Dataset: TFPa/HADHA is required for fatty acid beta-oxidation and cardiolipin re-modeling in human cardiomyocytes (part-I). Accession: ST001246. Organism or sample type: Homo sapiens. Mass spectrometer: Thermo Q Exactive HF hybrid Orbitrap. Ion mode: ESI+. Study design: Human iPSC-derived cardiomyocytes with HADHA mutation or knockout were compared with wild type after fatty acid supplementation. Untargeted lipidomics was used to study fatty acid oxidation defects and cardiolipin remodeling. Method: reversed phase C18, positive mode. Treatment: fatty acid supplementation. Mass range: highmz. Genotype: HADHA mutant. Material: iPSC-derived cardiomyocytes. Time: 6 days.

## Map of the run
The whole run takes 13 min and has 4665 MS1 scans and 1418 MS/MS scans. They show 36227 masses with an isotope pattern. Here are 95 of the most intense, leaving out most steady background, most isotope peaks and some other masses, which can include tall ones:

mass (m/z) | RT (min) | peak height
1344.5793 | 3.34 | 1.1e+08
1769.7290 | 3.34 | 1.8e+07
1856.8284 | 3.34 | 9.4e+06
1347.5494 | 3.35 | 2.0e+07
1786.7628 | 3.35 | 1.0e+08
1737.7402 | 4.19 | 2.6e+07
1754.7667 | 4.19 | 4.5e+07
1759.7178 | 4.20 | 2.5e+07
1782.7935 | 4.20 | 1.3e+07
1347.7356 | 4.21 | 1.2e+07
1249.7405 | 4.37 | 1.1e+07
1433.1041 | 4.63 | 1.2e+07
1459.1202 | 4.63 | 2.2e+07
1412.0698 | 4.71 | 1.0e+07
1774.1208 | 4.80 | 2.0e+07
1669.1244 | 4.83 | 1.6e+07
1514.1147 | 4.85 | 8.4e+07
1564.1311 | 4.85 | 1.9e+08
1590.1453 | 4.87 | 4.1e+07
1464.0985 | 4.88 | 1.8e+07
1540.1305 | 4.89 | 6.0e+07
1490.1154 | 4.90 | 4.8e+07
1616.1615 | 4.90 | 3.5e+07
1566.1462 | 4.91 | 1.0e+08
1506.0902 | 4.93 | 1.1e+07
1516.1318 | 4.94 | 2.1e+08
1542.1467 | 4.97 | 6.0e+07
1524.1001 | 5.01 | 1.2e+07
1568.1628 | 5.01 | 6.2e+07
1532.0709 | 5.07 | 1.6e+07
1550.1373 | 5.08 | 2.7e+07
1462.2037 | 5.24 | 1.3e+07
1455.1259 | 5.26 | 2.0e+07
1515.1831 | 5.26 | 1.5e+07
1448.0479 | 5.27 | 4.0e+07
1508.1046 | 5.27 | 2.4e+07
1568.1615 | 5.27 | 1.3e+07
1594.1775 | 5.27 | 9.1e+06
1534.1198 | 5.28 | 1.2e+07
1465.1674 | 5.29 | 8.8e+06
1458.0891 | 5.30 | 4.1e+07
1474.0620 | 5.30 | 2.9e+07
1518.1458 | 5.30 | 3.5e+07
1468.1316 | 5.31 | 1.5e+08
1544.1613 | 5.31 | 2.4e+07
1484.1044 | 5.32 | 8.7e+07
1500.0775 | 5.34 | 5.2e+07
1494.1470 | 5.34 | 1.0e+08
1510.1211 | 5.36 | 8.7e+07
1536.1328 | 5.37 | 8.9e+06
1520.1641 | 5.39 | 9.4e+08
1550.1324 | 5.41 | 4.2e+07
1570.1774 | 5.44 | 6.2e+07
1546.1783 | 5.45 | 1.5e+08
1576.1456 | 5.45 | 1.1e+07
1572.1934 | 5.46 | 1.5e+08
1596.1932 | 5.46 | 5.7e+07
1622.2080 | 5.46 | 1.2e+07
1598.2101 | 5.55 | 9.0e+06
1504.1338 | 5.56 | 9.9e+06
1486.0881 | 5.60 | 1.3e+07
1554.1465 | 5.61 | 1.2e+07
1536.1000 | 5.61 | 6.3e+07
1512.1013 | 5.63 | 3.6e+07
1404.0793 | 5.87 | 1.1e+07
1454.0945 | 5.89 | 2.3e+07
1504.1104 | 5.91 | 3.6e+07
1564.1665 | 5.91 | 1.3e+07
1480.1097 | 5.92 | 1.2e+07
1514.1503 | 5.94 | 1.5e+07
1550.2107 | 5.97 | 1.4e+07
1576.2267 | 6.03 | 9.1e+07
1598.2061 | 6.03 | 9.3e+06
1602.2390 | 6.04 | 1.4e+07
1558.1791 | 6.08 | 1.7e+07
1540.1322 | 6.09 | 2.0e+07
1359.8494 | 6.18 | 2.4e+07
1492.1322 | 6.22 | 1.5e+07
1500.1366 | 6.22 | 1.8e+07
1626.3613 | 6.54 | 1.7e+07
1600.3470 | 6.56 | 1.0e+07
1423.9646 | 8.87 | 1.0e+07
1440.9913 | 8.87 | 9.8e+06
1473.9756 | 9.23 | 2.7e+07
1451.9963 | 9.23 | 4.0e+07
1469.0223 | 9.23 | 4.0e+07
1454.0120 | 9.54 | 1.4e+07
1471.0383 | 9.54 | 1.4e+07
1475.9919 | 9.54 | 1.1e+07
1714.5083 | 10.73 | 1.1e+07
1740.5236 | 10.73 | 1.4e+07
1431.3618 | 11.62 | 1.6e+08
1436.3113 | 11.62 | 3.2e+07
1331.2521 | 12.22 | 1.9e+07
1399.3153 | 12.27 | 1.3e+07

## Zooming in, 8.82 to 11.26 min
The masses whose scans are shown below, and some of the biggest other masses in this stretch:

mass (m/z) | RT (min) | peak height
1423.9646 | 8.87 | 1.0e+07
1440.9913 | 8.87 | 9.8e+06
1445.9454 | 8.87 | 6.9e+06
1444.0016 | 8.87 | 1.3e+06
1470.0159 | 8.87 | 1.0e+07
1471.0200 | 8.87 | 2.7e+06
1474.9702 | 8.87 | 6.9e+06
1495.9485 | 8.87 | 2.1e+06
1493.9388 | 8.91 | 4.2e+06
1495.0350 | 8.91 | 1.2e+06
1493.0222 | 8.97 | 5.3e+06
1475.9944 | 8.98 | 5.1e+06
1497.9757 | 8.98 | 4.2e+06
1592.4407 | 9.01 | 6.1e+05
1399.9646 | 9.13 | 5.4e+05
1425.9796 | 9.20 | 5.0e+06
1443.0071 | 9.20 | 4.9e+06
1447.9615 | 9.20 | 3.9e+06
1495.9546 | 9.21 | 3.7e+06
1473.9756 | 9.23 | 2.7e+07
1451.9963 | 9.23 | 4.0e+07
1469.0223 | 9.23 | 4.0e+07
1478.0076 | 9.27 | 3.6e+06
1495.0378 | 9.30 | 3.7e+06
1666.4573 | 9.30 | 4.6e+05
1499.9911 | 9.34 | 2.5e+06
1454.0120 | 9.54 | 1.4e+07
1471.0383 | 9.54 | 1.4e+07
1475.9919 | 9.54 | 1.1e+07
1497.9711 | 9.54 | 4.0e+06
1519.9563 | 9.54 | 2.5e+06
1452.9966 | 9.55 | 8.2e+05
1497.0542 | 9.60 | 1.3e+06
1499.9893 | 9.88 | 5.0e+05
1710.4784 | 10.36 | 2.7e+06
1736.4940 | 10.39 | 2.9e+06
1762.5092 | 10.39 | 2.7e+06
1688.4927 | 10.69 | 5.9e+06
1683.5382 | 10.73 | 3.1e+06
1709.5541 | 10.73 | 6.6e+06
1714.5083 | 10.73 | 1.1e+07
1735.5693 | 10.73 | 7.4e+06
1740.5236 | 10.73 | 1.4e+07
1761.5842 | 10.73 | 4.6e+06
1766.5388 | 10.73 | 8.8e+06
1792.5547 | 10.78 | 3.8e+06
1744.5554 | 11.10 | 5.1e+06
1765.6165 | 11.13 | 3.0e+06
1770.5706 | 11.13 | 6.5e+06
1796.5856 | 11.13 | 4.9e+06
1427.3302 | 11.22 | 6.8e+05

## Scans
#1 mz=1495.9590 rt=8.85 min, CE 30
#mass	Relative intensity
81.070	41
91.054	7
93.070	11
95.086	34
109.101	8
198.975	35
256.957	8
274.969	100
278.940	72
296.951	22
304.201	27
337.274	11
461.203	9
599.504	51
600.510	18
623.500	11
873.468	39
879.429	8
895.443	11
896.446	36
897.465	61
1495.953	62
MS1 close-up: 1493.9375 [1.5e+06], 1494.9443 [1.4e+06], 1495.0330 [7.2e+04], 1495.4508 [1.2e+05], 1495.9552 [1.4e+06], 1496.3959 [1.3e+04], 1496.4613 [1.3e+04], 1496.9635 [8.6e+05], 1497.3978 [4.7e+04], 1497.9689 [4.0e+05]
The ion is C83H142NaO17P2+. This ion alone may not settle the call.

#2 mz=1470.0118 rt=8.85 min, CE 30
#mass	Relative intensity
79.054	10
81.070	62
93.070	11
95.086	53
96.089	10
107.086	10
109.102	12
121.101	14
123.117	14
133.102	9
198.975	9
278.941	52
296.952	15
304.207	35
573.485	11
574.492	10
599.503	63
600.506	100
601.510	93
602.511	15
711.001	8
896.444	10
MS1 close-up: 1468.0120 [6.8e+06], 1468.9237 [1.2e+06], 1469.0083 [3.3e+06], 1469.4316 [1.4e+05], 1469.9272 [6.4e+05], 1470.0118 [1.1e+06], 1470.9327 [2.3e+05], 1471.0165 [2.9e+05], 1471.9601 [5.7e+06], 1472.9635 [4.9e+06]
Low-mass fragments fit 123.117 C9H15+, 121.101 C9H13+, 109.102 C8H13+, 107.086 C8H11+, 95.086 C7H11+, 93.070 C7H9+, 81.070 C6H9+, 79.054 C6H7+. No confident formula. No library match.

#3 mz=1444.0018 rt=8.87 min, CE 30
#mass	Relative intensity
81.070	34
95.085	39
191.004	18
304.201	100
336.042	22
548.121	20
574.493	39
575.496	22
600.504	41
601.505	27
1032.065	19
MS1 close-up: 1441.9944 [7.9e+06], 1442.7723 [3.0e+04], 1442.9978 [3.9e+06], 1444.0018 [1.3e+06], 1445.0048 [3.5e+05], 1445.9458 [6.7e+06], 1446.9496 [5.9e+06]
Low-mass fragments fit 95.085 C7H11+, 81.070 C6H9+. No confident formula. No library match.

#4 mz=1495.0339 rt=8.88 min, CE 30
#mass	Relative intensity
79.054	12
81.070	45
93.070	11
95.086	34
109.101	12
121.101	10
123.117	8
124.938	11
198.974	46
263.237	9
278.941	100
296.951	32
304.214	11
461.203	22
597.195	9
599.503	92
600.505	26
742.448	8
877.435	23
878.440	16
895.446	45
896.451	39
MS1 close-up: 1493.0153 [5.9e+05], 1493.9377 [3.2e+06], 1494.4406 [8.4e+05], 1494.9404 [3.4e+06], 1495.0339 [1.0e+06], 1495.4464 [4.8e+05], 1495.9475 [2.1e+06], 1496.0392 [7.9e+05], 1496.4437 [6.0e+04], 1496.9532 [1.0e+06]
Ion formula probably C83H148NO17P2+. The selected precursor is its M+2 isotope peak. Estimated probability 0.78. The spectrum may be mixed.

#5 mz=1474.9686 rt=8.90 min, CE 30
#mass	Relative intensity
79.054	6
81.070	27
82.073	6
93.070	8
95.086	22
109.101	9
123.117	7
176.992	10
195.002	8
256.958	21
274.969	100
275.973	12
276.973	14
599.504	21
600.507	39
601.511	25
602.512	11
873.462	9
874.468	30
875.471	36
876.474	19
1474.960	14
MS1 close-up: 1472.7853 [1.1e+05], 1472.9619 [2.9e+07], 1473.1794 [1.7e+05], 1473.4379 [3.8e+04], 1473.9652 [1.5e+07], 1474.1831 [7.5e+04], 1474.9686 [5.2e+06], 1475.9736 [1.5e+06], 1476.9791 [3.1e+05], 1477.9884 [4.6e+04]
Low-mass fragments fit 123.117 C9H15+, 109.101 C8H13+, 95.086 C7H11+, 93.070 C7H9+, 81.070 C6H9+, 79.054 C6H7+. No confident formula. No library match.

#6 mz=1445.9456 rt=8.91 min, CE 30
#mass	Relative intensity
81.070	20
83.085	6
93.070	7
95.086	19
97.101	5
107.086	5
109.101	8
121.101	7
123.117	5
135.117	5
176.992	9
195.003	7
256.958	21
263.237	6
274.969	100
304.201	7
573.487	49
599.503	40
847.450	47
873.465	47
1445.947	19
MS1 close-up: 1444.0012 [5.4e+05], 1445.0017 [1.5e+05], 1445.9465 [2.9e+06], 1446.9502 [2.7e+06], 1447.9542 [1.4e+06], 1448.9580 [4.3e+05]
Ion C79H140NaO17P2+, likely [M+Na]+ of C79H140O17P2; structure open. Much of the strong signal is not assigned to this ion.

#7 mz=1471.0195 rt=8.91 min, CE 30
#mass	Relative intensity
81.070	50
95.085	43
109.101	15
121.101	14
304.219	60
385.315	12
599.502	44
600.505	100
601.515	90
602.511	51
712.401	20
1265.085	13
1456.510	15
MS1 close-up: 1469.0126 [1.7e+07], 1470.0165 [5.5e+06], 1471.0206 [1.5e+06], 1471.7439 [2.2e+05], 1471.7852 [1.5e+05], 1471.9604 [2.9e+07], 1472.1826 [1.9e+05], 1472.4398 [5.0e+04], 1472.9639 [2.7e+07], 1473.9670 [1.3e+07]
Low-mass fragments fit 121.101 C9H13+, 109.101 C8H13+, 95.085 C7H11+, 81.070 C6H9+. No confident formula. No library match.

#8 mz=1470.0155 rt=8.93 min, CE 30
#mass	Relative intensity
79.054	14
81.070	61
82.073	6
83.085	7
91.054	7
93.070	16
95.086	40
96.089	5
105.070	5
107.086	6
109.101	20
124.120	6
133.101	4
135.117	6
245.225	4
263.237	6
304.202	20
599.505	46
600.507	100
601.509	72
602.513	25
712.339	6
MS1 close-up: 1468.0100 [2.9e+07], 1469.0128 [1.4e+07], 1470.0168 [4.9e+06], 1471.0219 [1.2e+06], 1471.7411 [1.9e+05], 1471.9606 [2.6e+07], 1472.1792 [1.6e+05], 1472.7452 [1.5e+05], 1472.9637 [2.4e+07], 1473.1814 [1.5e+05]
Low-mass fragments fit 135.117 C10H15+, 109.101 C8H13+, 107.086 C8H11+, 95.086 C7H11+, 93.070 C7H9+, 91.054 C7H7+, 83.085 C6H11+, 81.070 C6H9+, 79.054 C6H7+. No confident formula. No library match.

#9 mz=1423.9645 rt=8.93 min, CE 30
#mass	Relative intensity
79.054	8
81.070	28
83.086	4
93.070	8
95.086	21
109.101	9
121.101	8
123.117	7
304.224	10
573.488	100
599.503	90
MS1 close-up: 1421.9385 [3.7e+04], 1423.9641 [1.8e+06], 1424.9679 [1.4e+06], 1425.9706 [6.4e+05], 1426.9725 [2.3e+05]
Elutes with scan 6, and the two masses fit one molecule, C79H140O17P2, as [M+Na]+ there and [M+H]+ here. The ion is then C79H141O17P2+.

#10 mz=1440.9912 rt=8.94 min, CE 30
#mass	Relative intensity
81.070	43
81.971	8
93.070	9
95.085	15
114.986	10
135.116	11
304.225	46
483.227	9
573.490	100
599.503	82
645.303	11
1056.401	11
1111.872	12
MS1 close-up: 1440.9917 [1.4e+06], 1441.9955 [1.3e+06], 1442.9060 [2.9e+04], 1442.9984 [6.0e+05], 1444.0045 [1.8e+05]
Appears at about the same time as scan 6, and the two masses fit one molecule, C79H140O17P2, as [M+Na]+ there and [M+NH4]+ here. That would make the ion C79H144NO17P2+.

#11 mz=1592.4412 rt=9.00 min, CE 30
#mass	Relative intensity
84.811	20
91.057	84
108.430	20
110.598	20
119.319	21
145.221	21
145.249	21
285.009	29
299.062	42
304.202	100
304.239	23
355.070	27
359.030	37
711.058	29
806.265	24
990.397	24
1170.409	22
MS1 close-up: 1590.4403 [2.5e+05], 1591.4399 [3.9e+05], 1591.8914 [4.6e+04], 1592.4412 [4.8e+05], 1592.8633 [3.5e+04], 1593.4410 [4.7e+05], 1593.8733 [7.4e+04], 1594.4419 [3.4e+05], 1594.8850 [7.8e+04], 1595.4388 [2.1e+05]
Reads as siloxane background ion. This scan alone may not settle the call. Estimated probability 0.93.

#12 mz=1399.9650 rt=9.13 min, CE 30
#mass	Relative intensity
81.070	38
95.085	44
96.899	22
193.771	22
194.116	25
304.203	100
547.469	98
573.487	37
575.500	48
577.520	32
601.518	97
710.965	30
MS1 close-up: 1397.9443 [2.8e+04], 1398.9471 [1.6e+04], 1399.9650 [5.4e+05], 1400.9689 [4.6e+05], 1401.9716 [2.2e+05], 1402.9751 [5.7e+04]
Tentatively the lipid CL 68:5 (C77H140O17P2, [M+H]+). Much of the strong signal is not assigned to this ion.

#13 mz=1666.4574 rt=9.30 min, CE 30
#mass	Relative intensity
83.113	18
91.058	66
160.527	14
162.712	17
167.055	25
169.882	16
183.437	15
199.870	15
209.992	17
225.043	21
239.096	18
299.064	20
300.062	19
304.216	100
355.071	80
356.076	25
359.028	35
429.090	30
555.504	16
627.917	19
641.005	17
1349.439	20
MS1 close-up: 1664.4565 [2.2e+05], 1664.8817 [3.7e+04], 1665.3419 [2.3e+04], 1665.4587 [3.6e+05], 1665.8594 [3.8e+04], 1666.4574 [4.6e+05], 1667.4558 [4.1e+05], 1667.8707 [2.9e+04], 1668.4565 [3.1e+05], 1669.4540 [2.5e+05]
Reads as siloxane background ion. This scan alone may not settle the call. Estimated probability 0.93.

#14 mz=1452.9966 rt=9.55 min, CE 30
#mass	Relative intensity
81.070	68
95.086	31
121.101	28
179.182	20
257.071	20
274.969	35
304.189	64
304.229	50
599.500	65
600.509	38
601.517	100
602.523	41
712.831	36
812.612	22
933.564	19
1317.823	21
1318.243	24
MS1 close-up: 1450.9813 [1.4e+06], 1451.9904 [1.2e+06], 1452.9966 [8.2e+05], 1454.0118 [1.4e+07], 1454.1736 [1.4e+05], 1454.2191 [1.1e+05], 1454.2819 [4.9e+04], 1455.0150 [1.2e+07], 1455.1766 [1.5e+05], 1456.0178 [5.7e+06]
Ion formula probably C81H145O17P2+. The selected precursor is its M+1 isotope peak.

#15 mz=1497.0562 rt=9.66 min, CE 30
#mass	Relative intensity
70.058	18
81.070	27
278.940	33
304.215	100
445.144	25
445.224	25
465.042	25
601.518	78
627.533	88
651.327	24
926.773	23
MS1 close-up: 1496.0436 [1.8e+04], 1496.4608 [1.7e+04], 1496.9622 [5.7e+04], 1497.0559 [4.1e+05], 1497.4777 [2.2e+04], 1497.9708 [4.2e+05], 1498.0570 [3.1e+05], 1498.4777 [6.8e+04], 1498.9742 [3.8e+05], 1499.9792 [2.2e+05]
Ion formula probably C83H152NO17P2+. Estimated probability 0.75. Class: Glycerophospholipids. This scan alone may not settle the call.
Fragment ions:
81.070: C6H9+
445.144: C30H21O4+

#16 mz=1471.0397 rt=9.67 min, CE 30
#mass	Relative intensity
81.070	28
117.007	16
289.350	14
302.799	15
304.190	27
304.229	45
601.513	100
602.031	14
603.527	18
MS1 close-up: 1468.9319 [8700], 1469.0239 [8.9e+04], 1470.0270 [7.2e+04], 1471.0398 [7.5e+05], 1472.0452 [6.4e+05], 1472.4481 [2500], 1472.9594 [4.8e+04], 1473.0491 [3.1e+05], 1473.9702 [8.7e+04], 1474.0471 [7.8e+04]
The ion is C81H150NO17P2+. This scan alone may not settle the call. Much of the strong signal is not assigned to this ion.

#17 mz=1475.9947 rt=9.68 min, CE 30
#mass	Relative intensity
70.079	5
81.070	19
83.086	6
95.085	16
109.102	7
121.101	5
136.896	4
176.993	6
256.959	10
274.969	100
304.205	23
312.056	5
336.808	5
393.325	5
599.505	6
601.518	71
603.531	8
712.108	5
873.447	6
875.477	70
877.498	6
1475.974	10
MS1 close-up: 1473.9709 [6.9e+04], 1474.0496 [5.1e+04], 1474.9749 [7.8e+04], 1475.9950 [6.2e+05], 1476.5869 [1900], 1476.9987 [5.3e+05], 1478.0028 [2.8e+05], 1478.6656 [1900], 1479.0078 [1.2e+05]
Comes out with scan 16, and the two masses fit one molecule, C81H146O17P2, as [M+NH4]+ there and [M+Na]+ here. Tentatively the lipid CL 72:6 (C81H146O17P2, [M+Na]+). Estimated probability 0.58.
Fragment ions:
81.070: C6H9+
83.086: C6H11+
95.085: C7H11+
109.102: C8H13+
121.101: C9H13+
176.993: C3H7NaO5P+
256.959: C3H8NaO8P2+
274.969: C3H10NaO9P2+

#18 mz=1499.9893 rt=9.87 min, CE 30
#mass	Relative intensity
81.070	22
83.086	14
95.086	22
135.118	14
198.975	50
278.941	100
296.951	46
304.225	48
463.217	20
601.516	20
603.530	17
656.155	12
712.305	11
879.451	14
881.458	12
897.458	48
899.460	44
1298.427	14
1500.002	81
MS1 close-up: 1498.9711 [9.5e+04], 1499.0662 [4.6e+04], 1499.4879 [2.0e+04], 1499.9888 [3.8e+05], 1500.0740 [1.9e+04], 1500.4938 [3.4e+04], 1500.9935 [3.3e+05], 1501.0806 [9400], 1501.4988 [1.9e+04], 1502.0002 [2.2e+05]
Low-mass fragments fit 135.118 C10H15+, 95.086 C7H11+, 83.086 C6H11+, 81.070 C6H9+. No confident formula. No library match.

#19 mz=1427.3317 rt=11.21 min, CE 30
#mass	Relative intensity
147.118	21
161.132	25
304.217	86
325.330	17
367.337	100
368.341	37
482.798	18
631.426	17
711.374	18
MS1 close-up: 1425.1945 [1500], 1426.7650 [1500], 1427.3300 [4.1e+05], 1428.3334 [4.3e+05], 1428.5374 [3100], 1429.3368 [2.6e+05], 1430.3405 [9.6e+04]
Low-mass fragments fit 161.132 C12H17+, 147.118 C11H15+. No confident formula. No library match.

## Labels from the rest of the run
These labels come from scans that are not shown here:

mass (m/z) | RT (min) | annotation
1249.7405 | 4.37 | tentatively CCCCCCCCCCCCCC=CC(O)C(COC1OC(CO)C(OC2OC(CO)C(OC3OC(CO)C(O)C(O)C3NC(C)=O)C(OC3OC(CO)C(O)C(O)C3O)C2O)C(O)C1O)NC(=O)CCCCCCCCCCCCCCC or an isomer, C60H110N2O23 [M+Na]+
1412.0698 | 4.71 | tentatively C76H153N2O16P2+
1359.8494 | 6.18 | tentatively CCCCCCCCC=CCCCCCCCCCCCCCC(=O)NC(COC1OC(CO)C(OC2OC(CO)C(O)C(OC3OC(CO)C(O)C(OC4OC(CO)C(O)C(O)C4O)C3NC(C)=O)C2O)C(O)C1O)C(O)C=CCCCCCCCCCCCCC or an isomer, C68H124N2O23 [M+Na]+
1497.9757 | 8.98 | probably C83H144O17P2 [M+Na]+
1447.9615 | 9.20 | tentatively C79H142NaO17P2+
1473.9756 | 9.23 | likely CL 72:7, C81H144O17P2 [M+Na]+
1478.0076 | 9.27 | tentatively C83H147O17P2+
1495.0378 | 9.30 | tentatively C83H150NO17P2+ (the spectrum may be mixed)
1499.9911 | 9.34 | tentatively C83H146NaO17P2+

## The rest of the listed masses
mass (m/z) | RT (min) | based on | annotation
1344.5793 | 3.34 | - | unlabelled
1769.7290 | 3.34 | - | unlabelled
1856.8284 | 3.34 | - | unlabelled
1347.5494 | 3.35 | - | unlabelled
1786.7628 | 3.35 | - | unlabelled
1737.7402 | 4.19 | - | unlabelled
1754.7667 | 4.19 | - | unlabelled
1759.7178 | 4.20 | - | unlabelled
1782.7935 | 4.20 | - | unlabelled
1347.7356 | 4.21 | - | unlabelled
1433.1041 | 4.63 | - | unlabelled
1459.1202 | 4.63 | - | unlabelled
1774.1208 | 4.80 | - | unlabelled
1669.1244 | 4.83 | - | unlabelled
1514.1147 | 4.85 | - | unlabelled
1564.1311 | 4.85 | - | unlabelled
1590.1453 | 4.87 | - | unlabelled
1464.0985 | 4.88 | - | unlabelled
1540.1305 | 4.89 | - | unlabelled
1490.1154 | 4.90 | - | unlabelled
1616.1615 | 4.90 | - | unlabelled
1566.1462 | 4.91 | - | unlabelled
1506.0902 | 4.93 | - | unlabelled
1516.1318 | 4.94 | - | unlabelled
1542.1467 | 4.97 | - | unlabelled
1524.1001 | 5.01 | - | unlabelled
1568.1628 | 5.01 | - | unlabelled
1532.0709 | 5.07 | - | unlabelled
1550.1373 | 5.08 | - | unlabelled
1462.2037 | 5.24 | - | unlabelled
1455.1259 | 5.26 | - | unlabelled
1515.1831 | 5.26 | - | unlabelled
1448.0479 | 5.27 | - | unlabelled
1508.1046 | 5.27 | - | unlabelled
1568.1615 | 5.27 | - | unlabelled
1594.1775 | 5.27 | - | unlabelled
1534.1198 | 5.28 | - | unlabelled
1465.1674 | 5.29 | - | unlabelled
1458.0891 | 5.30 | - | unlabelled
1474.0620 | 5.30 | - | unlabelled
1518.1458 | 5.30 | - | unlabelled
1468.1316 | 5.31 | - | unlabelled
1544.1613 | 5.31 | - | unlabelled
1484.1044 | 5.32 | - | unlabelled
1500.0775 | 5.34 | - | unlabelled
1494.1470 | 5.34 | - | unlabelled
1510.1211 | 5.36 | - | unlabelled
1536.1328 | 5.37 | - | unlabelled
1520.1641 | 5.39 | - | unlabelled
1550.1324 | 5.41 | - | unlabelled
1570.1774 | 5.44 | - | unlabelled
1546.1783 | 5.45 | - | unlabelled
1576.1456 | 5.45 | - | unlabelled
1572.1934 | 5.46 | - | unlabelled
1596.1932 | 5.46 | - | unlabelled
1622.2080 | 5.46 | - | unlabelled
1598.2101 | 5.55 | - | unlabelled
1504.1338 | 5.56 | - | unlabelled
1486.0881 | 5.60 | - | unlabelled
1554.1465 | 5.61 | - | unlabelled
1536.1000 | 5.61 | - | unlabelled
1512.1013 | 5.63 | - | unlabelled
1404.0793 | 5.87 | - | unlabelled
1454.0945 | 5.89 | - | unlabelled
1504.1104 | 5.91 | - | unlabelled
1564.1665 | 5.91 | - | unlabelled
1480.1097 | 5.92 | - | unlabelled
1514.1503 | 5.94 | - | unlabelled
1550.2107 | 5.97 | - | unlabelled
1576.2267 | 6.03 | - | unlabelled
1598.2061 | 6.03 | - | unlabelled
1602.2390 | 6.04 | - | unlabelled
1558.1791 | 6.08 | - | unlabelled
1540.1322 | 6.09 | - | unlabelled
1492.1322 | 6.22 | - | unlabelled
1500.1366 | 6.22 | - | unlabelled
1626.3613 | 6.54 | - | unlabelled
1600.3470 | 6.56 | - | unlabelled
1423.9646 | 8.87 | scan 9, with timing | probably [M+H]+ of the molecule that gives 1445.9454 (C79H140O17P2)
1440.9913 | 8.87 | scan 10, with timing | probably [M+NH4]+ of the molecule that gives 1445.9454 (C79H140O17P2)
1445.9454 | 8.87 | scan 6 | probably C79H140O17P2 [M+Na]+ (the spectrum may be mixed)
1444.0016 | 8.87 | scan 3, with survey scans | probably an isotope peak of 1440.9913
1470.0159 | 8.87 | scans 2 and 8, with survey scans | probably an isotope peak of 1467.0066
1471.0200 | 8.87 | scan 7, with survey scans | probably an isotope peak of 1467.0066
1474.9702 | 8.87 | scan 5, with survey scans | probably an isotope peak of 1471.9598
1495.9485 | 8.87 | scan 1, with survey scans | probably an isotope peak of 1493.9388, and not the ion that its scan alone suggests
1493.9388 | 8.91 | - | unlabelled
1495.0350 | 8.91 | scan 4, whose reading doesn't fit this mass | unlabelled
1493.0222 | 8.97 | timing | probably [M+NH4]+ of the molecule that gives 1497.9757 (C83H144O17P2)
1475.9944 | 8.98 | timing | probably [M+H]+ of the molecule that gives 1497.9757 (C83H144O17P2)
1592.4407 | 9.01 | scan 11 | probably a siloxane background ion
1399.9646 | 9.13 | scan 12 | tentatively CL 68:5, C77H140O17P2 [M+H]+ (the spectrum may be mixed)
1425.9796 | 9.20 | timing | probably [M+H]+ of the molecule that gives 1447.9615 (tentatively C79H142O17P2)
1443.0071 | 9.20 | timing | probably [M+NH4]+ of the molecule that gives 1447.9615 (tentatively C79H142O17P2)
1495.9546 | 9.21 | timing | probably [M+2Na-H]+ of the molecule that gives 1473.9756 (likely CL 72:7)
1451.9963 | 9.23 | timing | probably [M+H]+ of the molecule that gives 1473.9756 (likely CL 72:7)
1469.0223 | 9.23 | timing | probably [M+NH4]+ of the molecule that gives 1473.9756 (likely CL 72:7)
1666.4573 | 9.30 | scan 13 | probably a siloxane background ion
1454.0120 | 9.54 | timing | probably [M+H]+ of the molecule that gives 1475.9919 (tentatively CL 72:6)
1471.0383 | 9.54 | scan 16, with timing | probably [M+NH4]+ of the molecule that gives 1475.9919 (tentatively CL 72:6)
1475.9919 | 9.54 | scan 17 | tentatively CL 72:6, C81H146O17P2 [M+Na]+
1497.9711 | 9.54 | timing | probably [M+2Na-H]+ of the molecule that gives 1475.9919 (tentatively CL 72:6)
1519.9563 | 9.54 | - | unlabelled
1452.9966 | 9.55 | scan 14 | perhaps an isotope peak of C81H145O17P2+
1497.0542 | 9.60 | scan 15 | tentatively C83H152NO17P2+
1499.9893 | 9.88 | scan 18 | unlabelled
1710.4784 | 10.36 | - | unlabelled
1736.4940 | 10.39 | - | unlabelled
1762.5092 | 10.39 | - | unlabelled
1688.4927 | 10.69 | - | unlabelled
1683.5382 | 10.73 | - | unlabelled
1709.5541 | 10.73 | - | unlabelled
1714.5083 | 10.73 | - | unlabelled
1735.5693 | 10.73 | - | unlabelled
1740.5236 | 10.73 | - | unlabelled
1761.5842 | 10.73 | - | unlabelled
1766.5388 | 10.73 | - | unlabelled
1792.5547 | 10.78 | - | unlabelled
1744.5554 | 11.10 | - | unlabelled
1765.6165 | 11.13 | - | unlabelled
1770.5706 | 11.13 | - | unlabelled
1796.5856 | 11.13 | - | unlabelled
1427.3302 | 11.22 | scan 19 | unlabelled
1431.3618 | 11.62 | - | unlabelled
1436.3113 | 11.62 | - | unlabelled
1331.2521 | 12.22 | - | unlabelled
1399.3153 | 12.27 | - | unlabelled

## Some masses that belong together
- At 8.87 min, 3 masses probably come from one molecule, C79H140O17P2: 1445.9454 [M+Na]+, 1423.9646 [M+H]+ and 1440.9913 [M+NH4]+.
- At 8.98 min, 3 masses probably come from one molecule, C83H144O17P2: 1497.9757 [M+Na]+, 1475.9944 [M+H]+ and 1493.0222 [M+NH4]+.
- At 9.20 min, 3 masses probably come from one molecule, C79H142O17P2: 1447.9615 [M+Na]+, 1425.9796 [M+H]+ and 1443.0071 [M+NH4]+.
- At 9.23 min, 4 masses probably come from one molecule, likely CL 72:7 (C81H144O17P2): 1473.9756 [M+Na]+, 1451.9963 [M+H]+, 1469.0223 [M+NH4]+ and 1495.9546 [M+2Na-H]+.
- At 9.54 min, 4 masses probably come from one molecule, tentatively CL 72:6 (C81H146O17P2): 1475.9919 [M+Na]+, 1454.0120 [M+H]+, 1471.0383 [M+NH4]+ and 1497.9711 [M+2Na-H]+.